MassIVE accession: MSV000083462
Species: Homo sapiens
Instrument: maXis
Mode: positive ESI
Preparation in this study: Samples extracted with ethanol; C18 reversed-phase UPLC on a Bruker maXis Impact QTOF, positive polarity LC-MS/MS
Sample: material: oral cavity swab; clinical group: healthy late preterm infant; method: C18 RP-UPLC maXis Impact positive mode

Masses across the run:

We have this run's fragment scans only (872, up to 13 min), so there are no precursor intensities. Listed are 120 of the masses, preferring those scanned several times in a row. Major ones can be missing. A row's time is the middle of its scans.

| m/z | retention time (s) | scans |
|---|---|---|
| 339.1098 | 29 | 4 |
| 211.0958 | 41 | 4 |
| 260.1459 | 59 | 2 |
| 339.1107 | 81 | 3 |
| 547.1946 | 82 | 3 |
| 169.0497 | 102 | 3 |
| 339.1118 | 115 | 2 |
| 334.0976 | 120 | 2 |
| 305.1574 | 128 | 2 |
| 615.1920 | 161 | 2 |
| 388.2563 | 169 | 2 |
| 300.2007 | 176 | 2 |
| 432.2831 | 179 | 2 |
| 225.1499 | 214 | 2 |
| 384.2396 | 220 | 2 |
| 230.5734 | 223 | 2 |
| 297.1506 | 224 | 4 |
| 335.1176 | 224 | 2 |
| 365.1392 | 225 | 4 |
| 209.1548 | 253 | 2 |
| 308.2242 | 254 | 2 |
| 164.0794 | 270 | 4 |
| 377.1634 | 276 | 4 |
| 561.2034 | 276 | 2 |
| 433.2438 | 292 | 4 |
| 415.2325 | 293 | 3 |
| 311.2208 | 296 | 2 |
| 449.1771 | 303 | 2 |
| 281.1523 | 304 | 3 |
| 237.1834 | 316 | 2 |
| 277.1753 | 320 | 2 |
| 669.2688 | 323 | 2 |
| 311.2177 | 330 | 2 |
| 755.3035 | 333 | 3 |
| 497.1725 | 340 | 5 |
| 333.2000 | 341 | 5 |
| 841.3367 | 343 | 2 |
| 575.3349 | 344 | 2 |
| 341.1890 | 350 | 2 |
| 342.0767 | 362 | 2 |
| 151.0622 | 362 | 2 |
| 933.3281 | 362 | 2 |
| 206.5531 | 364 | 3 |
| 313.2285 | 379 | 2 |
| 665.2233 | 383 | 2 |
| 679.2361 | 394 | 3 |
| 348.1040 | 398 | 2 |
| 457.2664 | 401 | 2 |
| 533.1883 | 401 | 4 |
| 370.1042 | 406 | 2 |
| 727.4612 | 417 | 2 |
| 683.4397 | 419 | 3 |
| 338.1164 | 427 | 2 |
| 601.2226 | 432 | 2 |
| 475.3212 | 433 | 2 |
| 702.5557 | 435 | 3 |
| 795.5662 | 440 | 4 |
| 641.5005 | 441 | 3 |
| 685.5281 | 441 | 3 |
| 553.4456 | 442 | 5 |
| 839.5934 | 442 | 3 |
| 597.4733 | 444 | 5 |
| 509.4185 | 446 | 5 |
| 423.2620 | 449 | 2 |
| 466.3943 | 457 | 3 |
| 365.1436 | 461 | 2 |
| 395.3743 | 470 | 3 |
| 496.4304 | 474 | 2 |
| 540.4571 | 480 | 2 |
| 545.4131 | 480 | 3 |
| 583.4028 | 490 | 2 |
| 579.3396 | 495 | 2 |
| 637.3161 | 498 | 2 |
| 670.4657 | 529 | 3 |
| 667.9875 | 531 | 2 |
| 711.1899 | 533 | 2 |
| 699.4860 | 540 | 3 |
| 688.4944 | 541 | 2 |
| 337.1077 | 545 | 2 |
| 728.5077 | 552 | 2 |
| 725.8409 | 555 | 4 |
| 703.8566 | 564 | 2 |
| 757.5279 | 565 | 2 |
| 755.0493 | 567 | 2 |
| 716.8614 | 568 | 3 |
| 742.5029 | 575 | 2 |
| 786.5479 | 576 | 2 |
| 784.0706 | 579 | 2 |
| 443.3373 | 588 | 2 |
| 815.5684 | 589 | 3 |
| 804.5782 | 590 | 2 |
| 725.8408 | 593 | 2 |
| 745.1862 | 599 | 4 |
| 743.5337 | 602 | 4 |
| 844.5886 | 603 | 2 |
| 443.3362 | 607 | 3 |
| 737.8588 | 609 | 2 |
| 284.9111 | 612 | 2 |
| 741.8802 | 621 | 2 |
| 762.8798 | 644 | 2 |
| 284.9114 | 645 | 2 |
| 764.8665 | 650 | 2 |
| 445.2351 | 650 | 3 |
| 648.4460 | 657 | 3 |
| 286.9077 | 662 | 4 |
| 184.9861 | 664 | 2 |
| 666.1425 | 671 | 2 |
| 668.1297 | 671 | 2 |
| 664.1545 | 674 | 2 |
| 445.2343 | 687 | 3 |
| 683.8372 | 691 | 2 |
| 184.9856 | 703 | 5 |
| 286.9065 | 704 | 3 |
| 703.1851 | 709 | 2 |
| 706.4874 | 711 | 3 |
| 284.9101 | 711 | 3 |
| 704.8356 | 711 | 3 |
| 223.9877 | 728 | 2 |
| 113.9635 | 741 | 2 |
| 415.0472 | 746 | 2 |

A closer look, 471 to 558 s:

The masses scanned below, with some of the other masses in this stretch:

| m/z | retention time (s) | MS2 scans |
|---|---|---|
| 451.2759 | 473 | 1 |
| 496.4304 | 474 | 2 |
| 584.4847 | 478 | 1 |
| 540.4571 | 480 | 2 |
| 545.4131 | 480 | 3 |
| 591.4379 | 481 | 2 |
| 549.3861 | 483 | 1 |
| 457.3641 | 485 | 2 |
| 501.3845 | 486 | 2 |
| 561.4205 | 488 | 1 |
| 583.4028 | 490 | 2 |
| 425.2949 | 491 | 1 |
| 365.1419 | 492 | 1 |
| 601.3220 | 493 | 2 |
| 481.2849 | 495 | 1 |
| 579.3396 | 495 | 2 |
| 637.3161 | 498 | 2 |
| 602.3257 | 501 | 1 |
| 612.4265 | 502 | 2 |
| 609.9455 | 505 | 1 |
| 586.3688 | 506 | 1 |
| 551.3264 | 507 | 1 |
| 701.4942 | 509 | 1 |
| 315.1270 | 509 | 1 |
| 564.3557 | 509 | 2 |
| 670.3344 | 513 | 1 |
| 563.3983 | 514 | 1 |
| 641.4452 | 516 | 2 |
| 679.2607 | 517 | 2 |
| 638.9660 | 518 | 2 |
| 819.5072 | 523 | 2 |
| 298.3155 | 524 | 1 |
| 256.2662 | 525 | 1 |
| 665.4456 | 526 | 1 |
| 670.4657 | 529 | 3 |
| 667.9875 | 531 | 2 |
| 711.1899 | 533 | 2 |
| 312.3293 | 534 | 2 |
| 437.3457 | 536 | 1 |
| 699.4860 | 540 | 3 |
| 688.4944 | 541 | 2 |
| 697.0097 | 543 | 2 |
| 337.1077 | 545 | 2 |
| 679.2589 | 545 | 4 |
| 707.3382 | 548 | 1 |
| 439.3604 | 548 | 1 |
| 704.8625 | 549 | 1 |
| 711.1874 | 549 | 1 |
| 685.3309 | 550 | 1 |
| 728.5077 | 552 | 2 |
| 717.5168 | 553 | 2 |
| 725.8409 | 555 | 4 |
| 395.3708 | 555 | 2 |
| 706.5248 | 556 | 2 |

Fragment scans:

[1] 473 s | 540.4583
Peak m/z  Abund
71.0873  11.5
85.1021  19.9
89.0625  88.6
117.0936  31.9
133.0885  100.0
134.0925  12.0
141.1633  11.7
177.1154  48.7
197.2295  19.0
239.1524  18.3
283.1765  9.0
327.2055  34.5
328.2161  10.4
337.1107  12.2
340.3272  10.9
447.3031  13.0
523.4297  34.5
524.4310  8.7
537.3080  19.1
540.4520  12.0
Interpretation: Best ion formula, uncertain: C32H62NO5+. A better scan would help confirm this.

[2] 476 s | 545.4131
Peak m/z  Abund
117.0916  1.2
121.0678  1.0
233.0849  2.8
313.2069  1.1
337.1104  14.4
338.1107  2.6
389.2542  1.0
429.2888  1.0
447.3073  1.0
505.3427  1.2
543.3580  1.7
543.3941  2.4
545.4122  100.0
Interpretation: Best ion formula, uncertain: C32H58NaO5+. This ion alone may not settle the call.

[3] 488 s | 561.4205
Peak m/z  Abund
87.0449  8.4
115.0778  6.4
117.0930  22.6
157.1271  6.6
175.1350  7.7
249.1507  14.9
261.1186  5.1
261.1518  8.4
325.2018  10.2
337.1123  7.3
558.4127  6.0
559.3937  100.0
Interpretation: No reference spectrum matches. Candidate ion formulas, none certain: C34H57O6+ 0.09. Small ions: 117.0930 C6H13O2+, 87.0449 C4H7O2+.

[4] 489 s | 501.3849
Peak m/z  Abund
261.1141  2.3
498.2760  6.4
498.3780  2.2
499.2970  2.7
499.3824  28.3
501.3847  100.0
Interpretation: Best ion formula, uncertain: C32H51O4+. What was isolated is the M+2 isotope of that ion.

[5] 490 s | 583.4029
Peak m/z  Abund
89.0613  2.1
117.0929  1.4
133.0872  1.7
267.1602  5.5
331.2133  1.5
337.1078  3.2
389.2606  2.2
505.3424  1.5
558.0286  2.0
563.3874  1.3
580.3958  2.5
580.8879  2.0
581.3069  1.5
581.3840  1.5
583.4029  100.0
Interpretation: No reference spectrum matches. No confident formula. Small ions: 117.0929 C6H13O2+, 89.0613 C4H9O2+.

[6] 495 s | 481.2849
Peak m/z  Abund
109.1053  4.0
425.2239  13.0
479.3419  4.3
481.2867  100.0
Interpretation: Best ion formula, uncertain: C32H37N2O2+. A better scan would help confirm this.
Peak formulas, by exact mass:
- 481.2867 C32H37N2O2+ (precursor)
- 425.2239 C28H29N2O2+ loss of C4H8
Ranked candidates for C32H36N2O2 [M+H]+:
- 4-[4-(4-butoxyanilino)phenyl]-N-(4-butoxyphenyl)aniline, CCCCOc1ccc(Nc2ccc(-c3ccc(Nc4ccc(OCCCC)cc4)cc3)cc2)cc1 (0.06)
- CCCCn1c2cc3c(=O)c4c(C)cc(C)cc4n(CCCC)c3cc2c(=O)c2c(C)cc(C)cc21 (0.05)
- 2,5,9-tributyl-12H-quinolino[2,3-b]acridine-7,14-dione, CCCCc1ccc2[nH]c3cc4c(=O)c5cc(CCCC)ccc5n(CCCC)c4cc3c(=O)c2c1 (0.03)
- something else (0.86)

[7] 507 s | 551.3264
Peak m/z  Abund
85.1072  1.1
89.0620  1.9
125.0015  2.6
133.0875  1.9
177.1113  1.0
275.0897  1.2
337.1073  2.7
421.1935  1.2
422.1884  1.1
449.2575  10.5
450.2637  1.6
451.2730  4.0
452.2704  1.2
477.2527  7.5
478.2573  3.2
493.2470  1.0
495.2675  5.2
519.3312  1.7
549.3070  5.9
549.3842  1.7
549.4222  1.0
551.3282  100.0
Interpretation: Ion C33H44FN2O4+, likely [M+H]+ of C33H43FN2O4; structure open. A better scan would help confirm this.
Peak formulas, by exact mass:
- 551.3282 C33H44FN2O4+ (precursor)
- 495.2675 C29H36FN2O4+ loss of C4H8
- 493.2470 C29H34FN2O4+ loss of C4H10
- 477.2527 C29H34FN2O3+ loss of C4H10O
- 421.1935 C25H26FN2O3+
- 275.0897 C19H12FO+
Ranked candidates for C33H43FN2O4 [M+H]+:
- Cc1nc2c(cc(C3CCC(C)(C)CC3)n2C)c(-c2cc(F)c3c(c2C)CCCO3)c1C(OC(C)(C)C)C(=O)O (0.27)
- something else (0.73)

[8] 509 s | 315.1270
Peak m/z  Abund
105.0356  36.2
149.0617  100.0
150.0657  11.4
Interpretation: [M+H]+ of C18H18O5; probably Diethylene glycol dibenzoate, O=C(OCCOCCOC(=O)c1ccccc1)c1ccccc1 or a near isomer.
Peak formulas, by exact mass:
- 149.0617 C9H9O2+
- 105.0356 C7H5O+
Ranked candidates for C18H18O5 [M+H]+:
- Diethylene glycol dibenzoate, O=C(OCCOCCOC(=O)c1ccccc1)c1ccccc1 (0.45)
- something else (0.55)

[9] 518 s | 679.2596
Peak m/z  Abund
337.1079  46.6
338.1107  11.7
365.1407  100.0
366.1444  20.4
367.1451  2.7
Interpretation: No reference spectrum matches. Candidate ion formulas, none certain: C33H43O15+ 0.40.

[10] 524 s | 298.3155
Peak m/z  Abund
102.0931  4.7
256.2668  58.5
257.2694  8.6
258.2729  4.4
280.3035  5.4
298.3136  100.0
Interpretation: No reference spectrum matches. No confident formula. Mass differences fit C3H6 to 256.2668. Small ions: 102.0931 C5H12NO+.

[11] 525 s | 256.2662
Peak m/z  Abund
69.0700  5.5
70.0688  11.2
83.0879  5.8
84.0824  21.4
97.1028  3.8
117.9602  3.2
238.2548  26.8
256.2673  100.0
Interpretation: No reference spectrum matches. No confident formula. Mass differences fit H2O to 238.2548. Small ions: 97.1028 C7H13+, 84.0824 C5H10N+, 69.0700 C5H9+.

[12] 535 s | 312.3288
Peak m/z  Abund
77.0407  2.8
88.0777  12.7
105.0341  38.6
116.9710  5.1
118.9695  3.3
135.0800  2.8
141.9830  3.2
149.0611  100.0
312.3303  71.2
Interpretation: The ion is C20H42NO+. A better scan would help confirm this.

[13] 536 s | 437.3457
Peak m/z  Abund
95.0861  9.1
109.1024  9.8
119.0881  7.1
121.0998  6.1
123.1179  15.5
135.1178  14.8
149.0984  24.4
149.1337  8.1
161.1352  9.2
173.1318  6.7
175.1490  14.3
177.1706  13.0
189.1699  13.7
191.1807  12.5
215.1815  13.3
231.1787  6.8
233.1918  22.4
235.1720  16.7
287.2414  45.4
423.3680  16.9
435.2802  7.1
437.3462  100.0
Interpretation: Ion C30H45O2+, likely [M+H]+ of C30H44O2; structure open. A better scan would help confirm this.
Peak formulas, by exact mass:
- 437.3462 C30H45O2+ (precursor)
- 235.1720 C15H23O2+
- 233.1918 C16H25O+
- 215.1815 C16H23+
- 191.1807 C14H23+
- 175.1490 C13H19+
- 173.1318 C13H17+
- 149.1337 C11H17+
- 135.1178 C10H15+
- 123.1179 C9H15+
- 121.0998 C9H13+
- 109.1024 C8H13+
- 95.0861 C7H11+
Ranked candidates for C30H44O2 [M+H]+:
- CC1CCC2(C)CCC3(C)C(=CC(=O)C4C5(C)C=CC(=O)C(C)(C)C5CCC43C)C2C1C (in silico) (0.10)
- CC1(C)CCC2(C)CCC3(C)C(=CC(=O)C4C5(C)C=CC(=O)C(C)(C)C5CCC43C)C2C1 (in silico) (0.09)
- something else (0.81)

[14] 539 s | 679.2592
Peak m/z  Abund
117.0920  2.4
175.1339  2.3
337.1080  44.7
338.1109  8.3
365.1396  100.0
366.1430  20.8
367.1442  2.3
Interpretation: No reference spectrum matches. Candidate ion formulas, none certain: C31H44NaO15+ 0.13.

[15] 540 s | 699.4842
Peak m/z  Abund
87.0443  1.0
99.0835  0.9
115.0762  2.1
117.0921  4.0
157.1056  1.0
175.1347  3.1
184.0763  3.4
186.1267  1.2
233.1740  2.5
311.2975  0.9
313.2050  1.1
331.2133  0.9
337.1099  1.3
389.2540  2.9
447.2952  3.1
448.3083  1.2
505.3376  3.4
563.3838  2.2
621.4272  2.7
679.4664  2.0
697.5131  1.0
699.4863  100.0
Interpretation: Best ion formula, uncertain: C38H69NO8P+. What was isolated is the M+1 isotope of that ion.

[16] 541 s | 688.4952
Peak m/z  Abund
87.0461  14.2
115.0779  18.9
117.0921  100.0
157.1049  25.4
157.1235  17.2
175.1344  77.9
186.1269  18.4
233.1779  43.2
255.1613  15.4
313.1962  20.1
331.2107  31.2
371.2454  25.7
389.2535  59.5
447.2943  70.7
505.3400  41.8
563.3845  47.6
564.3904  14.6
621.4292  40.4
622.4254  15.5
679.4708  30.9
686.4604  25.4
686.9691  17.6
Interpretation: Best ion formula, uncertain: C37H70NO10+. This ion alone may not settle the call.
Peak formulas, by exact mass:
- 622.4254 C35H60NO8+
- 563.3845 C29H55O10+
- 505.3400 C26H49O9+
- 447.2943 C23H43O8+
- 389.2535 C20H37O7+
- 371.2454 C20H35O6+
- 331.2107 C17H31O6+
- 313.1962 C24H25+
- 255.1613 C14H23O4+
- 186.1269 C13H16N+
- 175.1344 C9H19O3+
- 157.1235 C9H17O2+
- 117.0921 C6H13O2+
- 87.0461 C4H7O2+

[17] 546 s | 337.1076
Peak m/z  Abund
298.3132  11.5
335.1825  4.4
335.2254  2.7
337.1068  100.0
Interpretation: Best ion formula, uncertain: C18H18NaO5+. A better scan would help confirm this.

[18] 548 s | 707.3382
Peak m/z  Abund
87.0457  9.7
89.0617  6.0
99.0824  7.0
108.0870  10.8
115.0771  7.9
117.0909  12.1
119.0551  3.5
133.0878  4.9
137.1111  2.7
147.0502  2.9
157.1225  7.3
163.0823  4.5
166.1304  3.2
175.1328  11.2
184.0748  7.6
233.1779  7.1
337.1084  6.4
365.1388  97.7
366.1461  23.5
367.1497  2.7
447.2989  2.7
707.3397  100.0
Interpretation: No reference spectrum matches. No confident formula. Small ions: 99.0824 C6H11O+, 89.0617 C4H9O2+, 87.0457 C4H7O2+.

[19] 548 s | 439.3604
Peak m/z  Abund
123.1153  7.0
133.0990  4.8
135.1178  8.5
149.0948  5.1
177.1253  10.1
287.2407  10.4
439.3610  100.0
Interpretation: Ion C30H47O2+, likely [M+H]+ of C30H46O2; structure open. Likely class: Prenol lipids. A better scan would help confirm this.
Peak formulas, by exact mass:
- 439.3610 C30H47O2+ (precursor)
- 287.2407 C20H31O+
- 149.0948 C10H13O+
- 135.1178 C10H15+
- 123.1153 C9H15+
Ranked candidates for C30H46O2 [M+H]+:
- CC1(CO)CCC2(C)CCC3(C)C(=CC(=O)C4C5(C)CC=CC(C)(C)C5CCC43C)C2C1 (0.11)
- Olean-12-ene-3,11-dione, CC1(C)CCC2(C)CCC3(C)C(=CC(=O)C4C5(C)CCC(=O)C(C)(C)C5CCC43C)C2C1 (0.08)
- CC1=CCC2(C)CCC3(C)C(=CC(=O)C4C5(C)CCC(O)C(C)(C)C5CCC43C)C2C1C (0.05)
- something else (0.76)

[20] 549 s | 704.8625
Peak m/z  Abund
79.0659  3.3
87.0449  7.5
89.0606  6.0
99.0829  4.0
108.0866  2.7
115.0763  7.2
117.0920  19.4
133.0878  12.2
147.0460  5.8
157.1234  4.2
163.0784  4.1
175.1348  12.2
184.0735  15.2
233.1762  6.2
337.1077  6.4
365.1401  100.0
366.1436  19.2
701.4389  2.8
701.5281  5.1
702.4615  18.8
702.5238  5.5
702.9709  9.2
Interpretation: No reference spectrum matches. No confident formula. Small ions: 89.0606 C4H9O2+, 87.0449 C4H7O2+.

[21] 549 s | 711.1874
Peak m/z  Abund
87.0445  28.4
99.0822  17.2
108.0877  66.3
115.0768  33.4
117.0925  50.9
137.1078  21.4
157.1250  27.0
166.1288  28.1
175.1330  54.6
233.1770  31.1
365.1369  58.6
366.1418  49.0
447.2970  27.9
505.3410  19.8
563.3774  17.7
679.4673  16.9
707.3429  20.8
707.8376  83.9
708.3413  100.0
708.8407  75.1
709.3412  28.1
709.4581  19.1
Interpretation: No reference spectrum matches. No confident formula. Small ions: 99.0822 C6H11O+, 87.0445 C4H7O2+.

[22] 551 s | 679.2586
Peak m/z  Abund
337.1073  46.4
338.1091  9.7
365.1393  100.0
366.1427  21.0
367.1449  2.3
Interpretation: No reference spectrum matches. Candidate ion formulas, none certain: C33H43O15+ 0.38; C31H44NaO15+ 0.09.

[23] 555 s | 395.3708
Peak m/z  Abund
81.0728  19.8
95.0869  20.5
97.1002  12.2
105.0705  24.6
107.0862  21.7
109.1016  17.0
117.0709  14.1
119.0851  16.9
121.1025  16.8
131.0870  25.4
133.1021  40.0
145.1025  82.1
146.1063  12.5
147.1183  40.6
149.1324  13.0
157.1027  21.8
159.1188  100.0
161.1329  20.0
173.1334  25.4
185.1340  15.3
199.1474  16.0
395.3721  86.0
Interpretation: Best ion formula, uncertain: C29H47+. Likely class: Steroids and steroid derivatives.
Peak formulas, by exact mass:
- 395.3721 C29H47+ (precursor)
- 199.1474 C15H19+
- 185.1340 C14H17+
- 173.1334 C13H17+
- 161.1329 C12H17+
- 159.1188 C12H15+
- 157.1027 C12H13+
- 149.1324 C11H17+
- 147.1183 C11H15+
- 145.1025 C11H13+
- 133.1021 C10H13+
- 131.0870 C10H11+
- 121.1025 C9H13+
- 119.0851 C9H11+
- 117.0709 C9H9+
- 109.1016 C8H13+
- 107.0862 C8H11+
- 105.0705 C8H9+
- 97.1002 C7H13+
- 95.0869 C7H11+
Ranked candidates:
- Ikshusterol, CCC(CCC(C)C1CCC2C3C(O)C=C4CC(O)CCC4(C)C3CCC12C)C(C)C as [M+H-2H2O]+ (0.19)
- Stigmast-4-ene-3,6-diol, CCC(CCC(C)C1CCC2C3CC(O)C4=CC(O)CCC4(C)C3CCC12C)C(C)C as [M+H-2H2O]+ (0.04)
- CCC(CCC(C)C1CCC2C3C=CC4=CC=CCC4(C)C3CCC12C)C(C)C as [M+H]+ (0.04)
- something else (0.73)

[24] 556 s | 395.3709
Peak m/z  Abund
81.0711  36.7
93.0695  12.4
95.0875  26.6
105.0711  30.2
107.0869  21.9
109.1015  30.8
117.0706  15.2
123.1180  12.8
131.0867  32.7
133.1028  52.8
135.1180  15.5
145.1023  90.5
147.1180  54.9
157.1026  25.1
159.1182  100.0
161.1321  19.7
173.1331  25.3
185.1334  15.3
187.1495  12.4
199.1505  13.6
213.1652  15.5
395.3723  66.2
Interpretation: Best ion formula, uncertain: C29H47+. Likely class: Steroids and steroid derivatives.
Peak formulas, by exact mass:
- 395.3723 C29H47+ (precursor)
- 213.1652 C16H21+
- 199.1505 C15H19+
- 187.1495 C14H19+
- 185.1334 C14H17+
- 173.1331 C13H17+
- 161.1321 C12H17+
- 159.1182 C12H15+
- 157.1026 C12H13+
- 147.1180 C11H15+
- 145.1023 C11H13+
- 135.1180 C10H15+
- 133.1028 C10H13+
- 131.0867 C10H11+
- 123.1180 C9H15+
- 117.0706 C9H9+
- 109.1015 C8H13+
- 107.0869 C8H11+
- 105.0711 C8H9+
- 95.0875 C7H11+
- 93.0695 C7H9+
- 81.0711 C6H9+
Ranked candidates:
- Ikshusterol, CCC(CCC(C)C1CCC2C3C(O)C=C4CC(O)CCC4(C)C3CCC12C)C(C)C as [M+H-2H2O]+ (0.19)
- Stigmast-4-ene-3,6-diol, CCC(CCC(C)C1CCC2C3CC(O)C4=CC(O)CCC4(C)C3CCC12C)C(C)C as [M+H-2H2O]+ (0.04)
- CCC(CCC(C)C1CCC2C3C=CC4=CC=CCC4(C)C3CCC12C)C(C)C as [M+H]+ (0.04)
- something else (0.73)

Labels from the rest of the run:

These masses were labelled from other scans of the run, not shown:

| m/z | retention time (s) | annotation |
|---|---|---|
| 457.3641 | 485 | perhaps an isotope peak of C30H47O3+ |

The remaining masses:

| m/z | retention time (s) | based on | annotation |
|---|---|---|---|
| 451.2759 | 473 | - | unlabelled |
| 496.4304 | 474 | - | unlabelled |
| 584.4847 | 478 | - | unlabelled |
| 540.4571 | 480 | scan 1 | tentatively C32H62NO5+ |
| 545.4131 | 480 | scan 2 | tentatively C32H58NaO5+ |
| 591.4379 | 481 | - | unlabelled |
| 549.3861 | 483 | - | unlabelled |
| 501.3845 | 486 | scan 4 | perhaps an isotope peak of C32H51O4+ |
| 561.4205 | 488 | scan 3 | unlabelled |
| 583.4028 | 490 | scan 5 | unlabelled |
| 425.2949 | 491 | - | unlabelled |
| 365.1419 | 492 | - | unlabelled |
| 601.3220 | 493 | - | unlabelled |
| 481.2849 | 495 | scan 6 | tentatively C32H37N2O2+ |
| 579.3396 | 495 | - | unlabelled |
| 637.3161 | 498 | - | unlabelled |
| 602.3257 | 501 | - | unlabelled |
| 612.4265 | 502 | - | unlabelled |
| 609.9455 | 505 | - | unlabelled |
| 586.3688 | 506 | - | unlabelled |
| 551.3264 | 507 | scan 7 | probably C33H43FN2O4 [M+H]+ |
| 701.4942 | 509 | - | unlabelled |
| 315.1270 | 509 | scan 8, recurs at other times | likely Diethylene glycol dibenzoate or an isomer, C18H18O5 [M+H]+, usually a lab contaminant (perhaps background, or a peak's tail) |
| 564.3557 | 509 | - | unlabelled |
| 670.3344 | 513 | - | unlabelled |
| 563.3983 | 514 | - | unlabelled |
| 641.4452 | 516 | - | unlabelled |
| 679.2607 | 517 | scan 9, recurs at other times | unlabelled (perhaps background, or a peak's tail) |
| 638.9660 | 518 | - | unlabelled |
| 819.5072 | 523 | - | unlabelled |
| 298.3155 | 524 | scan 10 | unlabelled |
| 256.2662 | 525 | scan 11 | unlabelled |
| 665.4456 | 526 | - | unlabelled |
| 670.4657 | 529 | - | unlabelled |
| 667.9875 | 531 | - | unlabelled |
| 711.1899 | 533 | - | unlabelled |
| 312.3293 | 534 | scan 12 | probably C20H42NO+ |
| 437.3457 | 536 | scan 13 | probably C30H44O2 [M+H]+ |
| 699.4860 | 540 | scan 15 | perhaps an isotope peak of C38H69NO8P+ |
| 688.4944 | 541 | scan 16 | tentatively C37H70NO10+ |
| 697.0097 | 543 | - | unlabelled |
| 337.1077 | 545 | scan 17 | tentatively C18H18NaO5+ |
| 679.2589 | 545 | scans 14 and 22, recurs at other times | unlabelled (perhaps background, or a peak's tail) |
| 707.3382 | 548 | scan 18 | unlabelled |
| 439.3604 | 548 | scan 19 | probably C30H46O2 [M+H]+ |
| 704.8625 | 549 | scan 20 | unlabelled |
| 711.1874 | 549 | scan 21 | unlabelled |
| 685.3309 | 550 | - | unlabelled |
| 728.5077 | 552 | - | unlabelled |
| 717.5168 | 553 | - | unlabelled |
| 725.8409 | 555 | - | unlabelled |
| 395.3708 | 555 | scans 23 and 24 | tentatively C29H47+ |
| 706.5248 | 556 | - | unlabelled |